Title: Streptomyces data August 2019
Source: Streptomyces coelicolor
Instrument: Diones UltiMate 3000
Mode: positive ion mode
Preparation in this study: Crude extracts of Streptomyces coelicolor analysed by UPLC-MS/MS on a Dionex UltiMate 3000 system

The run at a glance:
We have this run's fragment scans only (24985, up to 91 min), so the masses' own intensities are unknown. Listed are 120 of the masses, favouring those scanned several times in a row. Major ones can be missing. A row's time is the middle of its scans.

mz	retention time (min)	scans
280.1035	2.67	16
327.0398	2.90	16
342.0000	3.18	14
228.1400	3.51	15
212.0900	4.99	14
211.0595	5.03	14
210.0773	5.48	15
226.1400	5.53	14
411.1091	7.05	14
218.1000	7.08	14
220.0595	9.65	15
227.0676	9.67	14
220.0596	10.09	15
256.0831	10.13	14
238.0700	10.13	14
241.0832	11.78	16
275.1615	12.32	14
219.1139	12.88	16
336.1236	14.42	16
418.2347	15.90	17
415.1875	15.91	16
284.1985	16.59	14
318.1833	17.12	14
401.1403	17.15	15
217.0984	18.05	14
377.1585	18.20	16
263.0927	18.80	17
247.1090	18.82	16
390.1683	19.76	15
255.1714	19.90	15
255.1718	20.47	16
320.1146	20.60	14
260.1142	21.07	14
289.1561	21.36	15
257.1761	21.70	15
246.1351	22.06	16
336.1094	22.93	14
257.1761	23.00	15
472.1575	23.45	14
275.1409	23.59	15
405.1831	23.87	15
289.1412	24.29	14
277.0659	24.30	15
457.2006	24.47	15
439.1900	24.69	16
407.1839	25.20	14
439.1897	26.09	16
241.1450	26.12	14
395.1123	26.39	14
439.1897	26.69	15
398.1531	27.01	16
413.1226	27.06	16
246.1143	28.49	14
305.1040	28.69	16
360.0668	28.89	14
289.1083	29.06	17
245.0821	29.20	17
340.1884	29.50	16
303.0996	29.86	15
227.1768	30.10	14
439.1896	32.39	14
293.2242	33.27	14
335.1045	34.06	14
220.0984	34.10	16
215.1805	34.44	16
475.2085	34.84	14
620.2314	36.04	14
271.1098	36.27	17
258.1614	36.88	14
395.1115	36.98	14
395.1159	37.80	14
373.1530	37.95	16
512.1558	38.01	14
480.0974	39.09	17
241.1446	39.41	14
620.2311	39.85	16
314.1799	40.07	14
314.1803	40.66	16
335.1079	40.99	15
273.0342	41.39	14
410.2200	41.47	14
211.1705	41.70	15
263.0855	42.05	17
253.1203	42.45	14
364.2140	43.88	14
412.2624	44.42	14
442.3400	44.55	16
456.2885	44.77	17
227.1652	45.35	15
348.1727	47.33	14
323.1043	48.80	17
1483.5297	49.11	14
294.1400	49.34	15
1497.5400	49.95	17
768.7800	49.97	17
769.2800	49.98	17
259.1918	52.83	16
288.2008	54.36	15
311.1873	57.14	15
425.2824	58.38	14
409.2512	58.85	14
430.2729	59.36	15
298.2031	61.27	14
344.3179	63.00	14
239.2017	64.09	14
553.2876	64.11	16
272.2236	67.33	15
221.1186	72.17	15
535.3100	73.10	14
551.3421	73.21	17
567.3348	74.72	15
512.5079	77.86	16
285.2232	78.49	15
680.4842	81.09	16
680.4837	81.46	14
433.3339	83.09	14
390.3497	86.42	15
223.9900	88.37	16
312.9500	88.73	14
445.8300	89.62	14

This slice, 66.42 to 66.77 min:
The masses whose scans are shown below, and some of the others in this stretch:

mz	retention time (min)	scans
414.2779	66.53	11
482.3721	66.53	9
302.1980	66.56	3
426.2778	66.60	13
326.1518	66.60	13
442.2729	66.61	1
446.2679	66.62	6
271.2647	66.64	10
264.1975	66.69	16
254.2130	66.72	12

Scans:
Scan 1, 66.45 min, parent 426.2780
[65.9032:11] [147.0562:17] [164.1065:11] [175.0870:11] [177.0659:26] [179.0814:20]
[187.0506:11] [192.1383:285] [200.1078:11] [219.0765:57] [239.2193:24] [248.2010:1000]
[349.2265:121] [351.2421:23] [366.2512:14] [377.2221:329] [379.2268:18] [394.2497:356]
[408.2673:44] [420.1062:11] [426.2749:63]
Ion C25H36N3O3+, likely [M+H]+ of C25H35N3O3; structure open. Estimated probability 0.89.
Fragment ions:
  426.2749: precursor
  408.2673: C25H34N3O2+ (loss of H2O)
  394.2497: C24H32N3O2+ (loss of CH4O)
  377.2221: C24H29N2O2+
  349.2265: C23H29N2O+ (loss of C2H7NO2)
  248.2010: C16H26NO+
  219.0765: C11H11N2O3+
  192.1383: C12H18NO+

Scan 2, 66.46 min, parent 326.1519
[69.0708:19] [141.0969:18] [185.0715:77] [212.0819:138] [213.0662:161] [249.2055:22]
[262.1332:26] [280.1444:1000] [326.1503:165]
Ion C18H20N3O3+, likely [M+H]+ of C18H19N3O3; structure open. Estimated probability 0.98.
Fragment ions:
  326.1503: precursor
  280.1444: C17H18N3O+ (loss of CH2O2)
  213.0662: C12H9N2O2+
  212.0819: C12H10N3O+
  185.0715: C11H9N2O+
Ranked candidates for C18H19N3O3 [M+H]+:
  CCC(C)C(NC(=O)c1cc2c(cn1)[nH]c1ccccc12)C(=O)O 28%
  CC(C)CC(NC(=O)c1cc2c(cn1)[nH]c1ccccc12)C(=O)O 5%
  CCC(C)C(NC(=O)c1nccc2c1[nH]c1ccccc12)C(=O)O (in silico) 3%
  none of these 64%

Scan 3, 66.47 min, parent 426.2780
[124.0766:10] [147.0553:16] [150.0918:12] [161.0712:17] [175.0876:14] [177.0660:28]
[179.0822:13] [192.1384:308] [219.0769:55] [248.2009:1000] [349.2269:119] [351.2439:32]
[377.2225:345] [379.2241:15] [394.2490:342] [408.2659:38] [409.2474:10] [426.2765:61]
Ion C25H36N3O3+, likely [M+H]+ of C25H35N3O3; structure open. Estimated probability 0.89.
Fragment ions:
  426.2765: precursor
  394.2490: C24H32N3O2+ (loss of CH4O)
  377.2225: C24H29N2O2+
  349.2269: C23H29N2O+ (loss of C2H7NO2)
  248.2009: C16H26NO+
  219.0769: C11H11N2O3+
  192.1384: C12H18NO+

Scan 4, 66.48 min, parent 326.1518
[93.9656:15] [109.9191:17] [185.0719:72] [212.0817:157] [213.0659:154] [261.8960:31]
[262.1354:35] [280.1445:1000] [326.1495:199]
Ion C18H20N3O3+, likely [M+H]+ of C18H19N3O3; structure open. Estimated probability 0.99.
Fragment ions:
  326.1495: precursor
  280.1445: C17H18N3O+ (loss of CH2O2)
  213.0659: C12H9N2O2+
  212.0817: C12H10N3O+
  185.0719: C11H9N2O+
Ranked candidates for C18H19N3O3 [M+H]+:
  CCC(C)C(NC(=O)c1cc2c(cn1)[nH]c1ccccc12)C(=O)O 5%
  CC(C)CC(NC(=O)c1nccc2c1[nH]c1ccccc12)C(=O)O (in silico) 4%
  CC(C)CC(NC(=O)c1cc2c(cn1)[nH]c1ccccc12)C(=O)O 3%
  none of these 88%

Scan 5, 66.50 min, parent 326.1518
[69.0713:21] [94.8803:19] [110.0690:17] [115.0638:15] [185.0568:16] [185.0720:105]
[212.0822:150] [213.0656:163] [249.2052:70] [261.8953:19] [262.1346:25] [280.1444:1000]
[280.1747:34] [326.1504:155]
Ion C18H20N3O3+, likely [M+H]+ of C18H19N3O3; structure open. Estimated probability 0.98.
Fragment ions:
  326.1504: precursor
  280.1444: C17H18N3O+ (loss of CH2O2)
  213.0656: C12H9N2O2+
  212.0822: C12H10N3O+
  185.0720: C11H9N2O+
Ranked candidates for C18H19N3O3 [M+H]+:
  CCC(C)C(NC(=O)c1cc2c(cn1)[nH]c1ccccc12)C(=O)O 5%
  CC(C)CC(NC(=O)c1nccc2c1[nH]c1ccccc12)C(=O)O (in silico) 4%
  CC(C)CC(NC(=O)c1cc2c(cn1)[nH]c1ccccc12)C(=O)O 3%
  none of these 88%

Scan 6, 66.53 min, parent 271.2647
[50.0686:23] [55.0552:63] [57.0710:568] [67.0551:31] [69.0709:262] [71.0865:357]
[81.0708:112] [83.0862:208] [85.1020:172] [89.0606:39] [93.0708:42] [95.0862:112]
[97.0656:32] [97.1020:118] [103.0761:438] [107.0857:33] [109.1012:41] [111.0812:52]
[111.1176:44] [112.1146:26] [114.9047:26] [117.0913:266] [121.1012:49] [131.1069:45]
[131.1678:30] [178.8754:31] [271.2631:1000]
Ion C17H35O2+, likely [M+H]+ of C17H34O2; structure open. Estimated probability 0.97. Class: Fatty Acyls.
Fragment ions:
  271.2631: precursor
  131.1069: C7H15O2+
  121.1012: C9H13+
  117.0913: C6H13O2+
  111.1176: C8H15+
  111.0812: C7H11O+
  109.1012: C8H13+
  107.0857: C8H11+
  103.0761: C5H11O2+
  97.1020: C7H13+
  97.0656: C6H9O+
  95.0862: C7H11+
  93.0708: C7H9+
  85.1020: C6H13+
  83.0862: C6H11+
  81.0708: C6H9+
  71.0865: C5H11+
  69.0709: C5H9+
  67.0551: C5H7+
  57.0710: C4H9+
  55.0552: C4H7+
Ranked candidates for C17H34O2 [M+H]+:
  Methyl hexadecanoate, CCCCCCCCCCCCCCCC(=O)OC 38%
  none of these 62%

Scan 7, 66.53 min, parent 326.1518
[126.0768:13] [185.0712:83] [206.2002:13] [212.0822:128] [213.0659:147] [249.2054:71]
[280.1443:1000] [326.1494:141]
Ion C18H20N3O3+, likely [M+H]+ of C18H19N3O3; structure open. Estimated probability 0.98.
Fragment ions:
  326.1494: precursor
  280.1443: C17H18N3O+ (loss of CH2O2)
  213.0659: C12H9N2O2+
  212.0822: C12H10N3O+
  185.0712: C11H9N2O+
Ranked candidates for C18H19N3O3 [M+H]+:
  CCC(C)C(NC(=O)c1cc2c(cn1)[nH]c1ccccc12)C(=O)O 28%
  CC(C)CC(NC(=O)c1cc2c(cn1)[nH]c1ccccc12)C(=O)O 5%
  CCC(C)C(NC(=O)c1nccc2c1[nH]c1ccccc12)C(=O)O (in silico) 3%
  none of these 64%

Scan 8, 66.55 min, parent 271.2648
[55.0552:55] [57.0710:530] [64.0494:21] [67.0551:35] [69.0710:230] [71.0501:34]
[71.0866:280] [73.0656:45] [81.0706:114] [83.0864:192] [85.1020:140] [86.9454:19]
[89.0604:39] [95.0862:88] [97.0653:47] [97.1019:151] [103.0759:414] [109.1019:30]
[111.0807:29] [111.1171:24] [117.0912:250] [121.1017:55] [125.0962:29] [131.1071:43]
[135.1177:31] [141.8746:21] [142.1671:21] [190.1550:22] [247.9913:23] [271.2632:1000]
Ion C17H35O2+, likely [M+H]+ of C17H34O2; structure open. Estimated probability 0.98. Class: Fatty Acyls.
Fragment ions:
  271.2632: precursor
  135.1177: C10H15+
  131.1071: C7H15O2+
  125.0962: C8H13O+
  121.1017: C9H13+
  117.0912: C6H13O2+
  111.1171: C8H15+
  111.0807: C7H11O+
  109.1019: C8H13+
  103.0759: C5H11O2+
  97.1019: C7H13+
  97.0653: C6H9O+
  95.0862: C7H11+
  85.1020: C6H13+
  83.0864: C6H11+
  81.0706: C6H9+
  73.0656: C4H9O+
  71.0866: C5H11+
  71.0501: C4H7O+
  69.0710: C5H9+
  67.0551: C5H7+
  57.0710: C4H9+
  55.0552: C4H7+
Ranked candidates for C17H34O2 [M+H]+:
  Methyl hexadecanoate, CCCCCCCCCCCCCCCC(=O)OC 38%
  none of these 62%

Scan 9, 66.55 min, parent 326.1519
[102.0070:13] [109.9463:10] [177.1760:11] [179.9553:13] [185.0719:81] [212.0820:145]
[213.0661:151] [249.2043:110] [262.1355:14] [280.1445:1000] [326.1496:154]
Ion C18H20N3O3+, likely [M+H]+ of C18H19N3O3; structure open. Estimated probability 0.98.
Fragment ions:
  326.1496: precursor
  280.1445: C17H18N3O+ (loss of CH2O2)
  213.0661: C12H9N2O2+
  212.0820: C12H10N3O+
  185.0719: C11H9N2O+
Ranked candidates for C18H19N3O3 [M+H]+:
  CCC(C)C(NC(=O)c1cc2c(cn1)[nH]c1ccccc12)C(=O)O 28%
  CC(C)CC(NC(=O)c1cc2c(cn1)[nH]c1ccccc12)C(=O)O 5%
  CCC(C)C(NC(=O)c1nccc2c1[nH]c1ccccc12)C(=O)O (in silico) 3%
  none of these 64%

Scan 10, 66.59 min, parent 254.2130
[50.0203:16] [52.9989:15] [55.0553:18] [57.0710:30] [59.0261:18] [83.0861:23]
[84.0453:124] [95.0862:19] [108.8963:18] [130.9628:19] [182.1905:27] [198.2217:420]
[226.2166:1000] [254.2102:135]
Ion formula probably C15H28NO2+. Estimated probability 0.68.
Fragment ions:
  254.2102: precursor
  226.2166: C14H28NO+ (loss of CO)
  198.2217: C13H28N+ (loss of C2O2)
  84.0453: C4H6NO+

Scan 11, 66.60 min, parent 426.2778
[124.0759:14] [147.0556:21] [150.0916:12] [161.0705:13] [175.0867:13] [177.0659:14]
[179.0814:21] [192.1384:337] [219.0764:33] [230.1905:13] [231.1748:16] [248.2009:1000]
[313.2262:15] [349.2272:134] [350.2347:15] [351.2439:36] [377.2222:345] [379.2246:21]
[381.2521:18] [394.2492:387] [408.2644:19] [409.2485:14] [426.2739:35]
Ion C25H36N3O3+, likely [M+H]+ of C25H35N3O3; structure open. Estimated probability 0.89.
Fragment ions:
  426.2739: precursor
  394.2492: C24H32N3O2+ (loss of CH4O)
  377.2222: C24H29N2O2+
  349.2272: C23H29N2O+ (loss of C2H7NO2)
  248.2009: C16H26NO+
  192.1384: C12H18NO+

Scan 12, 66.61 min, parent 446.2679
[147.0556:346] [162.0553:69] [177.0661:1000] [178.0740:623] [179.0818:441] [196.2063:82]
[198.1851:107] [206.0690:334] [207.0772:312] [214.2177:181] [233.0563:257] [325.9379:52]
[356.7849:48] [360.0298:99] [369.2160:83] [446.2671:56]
Ion formula probably C24H36N3O5+. Estimated probability 0.58.
Fragment ions:
  446.2671: precursor
  233.0563: C11H9N2O4+
  214.2177: C13H28NO+
  207.0772: C10H11N2O3+
  206.0690: C10H10N2O3+•
  198.1851: C12H24NO+
  196.2063: C13H26N+
  179.0818: C9H11N2O2+
  178.0740: C9H10N2O2+•
  177.0661: C9H9N2O2+
  162.0553: C9H8NO2+
  147.0556: C8H7N2O+

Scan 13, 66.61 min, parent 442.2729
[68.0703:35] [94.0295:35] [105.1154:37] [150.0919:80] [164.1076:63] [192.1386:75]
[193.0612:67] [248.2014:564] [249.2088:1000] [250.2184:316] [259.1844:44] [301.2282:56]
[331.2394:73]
Ion formula C25H36N3O4+; adduct and structure open. A better scan would help confirm this. Estimated probability 0.92.
Fragment ions:
  331.2394: C20H31N2O2+
  301.2282: C19H29N2O+
  250.2184: C16H28NO+
  249.2088: C16H27NO+•
  248.2014: C16H26NO+
  193.0612: C9H9N2O3+
  192.1386: C12H18NO+
  164.1076: C10H14NO+
  150.0919: C9H12NO+

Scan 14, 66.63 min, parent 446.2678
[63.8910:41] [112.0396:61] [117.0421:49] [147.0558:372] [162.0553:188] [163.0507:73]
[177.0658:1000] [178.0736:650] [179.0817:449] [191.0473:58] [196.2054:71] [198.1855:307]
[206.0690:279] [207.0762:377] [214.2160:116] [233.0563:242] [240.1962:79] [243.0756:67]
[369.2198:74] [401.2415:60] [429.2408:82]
Ion formula probably C24H36N3O5+. Estimated probability 0.58.
Fragment ions:
  429.2408: C24H33N2O5+ (loss of NH3)
  369.2198: C22H29N2O3+ (loss of C2H7NO2)
  240.1962: C14H26NO2+
  233.0563: C11H9N2O4+
  214.2160: C13H28NO+
  207.0762: C10H11N2O3+
  206.0690: C10H10N2O3+•
  198.1855: C12H24NO+
  196.2054: C13H26N+
  179.0817: C9H11N2O2+
  178.0736: C9H10N2O2+•
  177.0658: C9H9N2O2+
  163.0507: C8H7N2O2+
  162.0553: C9H8NO2+
  147.0558: C8H7N2O+
  112.0396: C5H6NO2+

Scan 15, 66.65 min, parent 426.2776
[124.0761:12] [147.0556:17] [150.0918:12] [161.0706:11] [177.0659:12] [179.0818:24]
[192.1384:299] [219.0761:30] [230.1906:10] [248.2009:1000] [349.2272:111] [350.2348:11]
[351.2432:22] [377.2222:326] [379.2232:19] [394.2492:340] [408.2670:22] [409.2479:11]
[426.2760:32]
Ion C25H36N3O3+, likely [M+H]+ of C25H35N3O3; structure open. Estimated probability 0.89.
Fragment ions:
  426.2760: precursor
  394.2492: C24H32N3O2+ (loss of CH4O)
  377.2222: C24H29N2O2+
  349.2272: C23H29N2O+ (loss of C2H7NO2)
  248.2009: C16H26NO+
  192.1384: C12H18NO+

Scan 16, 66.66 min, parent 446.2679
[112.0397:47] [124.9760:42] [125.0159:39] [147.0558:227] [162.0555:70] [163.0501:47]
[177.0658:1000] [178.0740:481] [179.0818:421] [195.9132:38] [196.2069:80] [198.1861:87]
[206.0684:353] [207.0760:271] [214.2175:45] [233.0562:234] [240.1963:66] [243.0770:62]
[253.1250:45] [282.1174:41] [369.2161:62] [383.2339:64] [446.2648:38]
Ion formula probably C24H36N3O5+. Estimated probability 0.58.
Fragment ions:
  446.2648: precursor
  383.2339: C23H31N2O3+ (loss of CH5NO2)
  369.2161: C22H29N2O3+ (loss of C2H7NO2)
  243.0770: C13H11N2O3+
  240.1963: C14H26NO2+
  233.0562: C11H9N2O4+
  214.2175: C13H28NO+
  207.0760: C10H11N2O3+
  206.0684: C10H10N2O3+•
  198.1861: C12H24NO+
  196.2069: C13H26N+
  179.0818: C9H11N2O2+
  178.0740: C9H10N2O2+•
  177.0658: C9H9N2O2+
  163.0501: C8H7N2O2+
  162.0555: C9H8NO2+
  147.0558: C8H7N2O+
  112.0397: C5H6NO2+

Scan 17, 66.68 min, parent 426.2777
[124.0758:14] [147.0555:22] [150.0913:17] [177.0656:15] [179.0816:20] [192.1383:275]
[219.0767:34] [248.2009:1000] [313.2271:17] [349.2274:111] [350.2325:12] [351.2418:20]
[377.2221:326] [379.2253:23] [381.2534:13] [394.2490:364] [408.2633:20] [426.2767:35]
Ion C25H36N3O3+, likely [M+H]+ of C25H35N3O3; structure open. Estimated probability 0.89.
Fragment ions:
  426.2767: precursor
  394.2490: C24H32N3O2+ (loss of CH4O)
  377.2221: C24H29N2O2+
  349.2274: C23H29N2O+ (loss of C2H7NO2)
  248.2009: C16H26NO+
  192.1383: C12H18NO+

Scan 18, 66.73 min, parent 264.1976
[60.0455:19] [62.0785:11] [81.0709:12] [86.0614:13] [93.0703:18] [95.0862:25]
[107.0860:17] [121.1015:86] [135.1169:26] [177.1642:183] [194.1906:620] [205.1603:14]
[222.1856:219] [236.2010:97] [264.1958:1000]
Ion C16H26NO2+, likely [M+H]+ of C16H25NO2; structure open. Estimated probability 0.75.
Fragment ions:
  264.1958: precursor
  236.2010: C15H26NO+ (loss of CO)
  222.1856: C14H24NO+ (loss of C2H2O)
  194.1906: C13H24N+ (loss of C3H2O2)
  177.1642: C13H21+ (loss of C3H5NO2)
  135.1169: C10H15+
  121.1015: C9H13+
  95.0862: C7H11+

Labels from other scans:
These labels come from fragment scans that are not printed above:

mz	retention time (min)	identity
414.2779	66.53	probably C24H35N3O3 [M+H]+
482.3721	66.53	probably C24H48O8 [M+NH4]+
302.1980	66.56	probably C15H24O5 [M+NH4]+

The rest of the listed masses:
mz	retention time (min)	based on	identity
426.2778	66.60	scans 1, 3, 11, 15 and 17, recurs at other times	probably C25H35N3O3 [M+H]+ (perhaps background, or a peak's tail)
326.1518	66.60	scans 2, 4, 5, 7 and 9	probably C18H19N3O3 [M+H]+
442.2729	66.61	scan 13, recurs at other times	probably C25H36N3O4+ (perhaps background, or a peak's tail)
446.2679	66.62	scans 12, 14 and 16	tentatively C24H36N3O5+
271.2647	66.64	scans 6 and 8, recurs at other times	probably C17H34O2 [M+H]+ (perhaps background, or a peak's tail)
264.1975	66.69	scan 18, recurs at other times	probably C16H25NO2 [M+H]+ (perhaps background, or a peak's tail)
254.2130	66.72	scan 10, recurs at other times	tentatively C15H28NO2+ (perhaps background, or a peak's tail)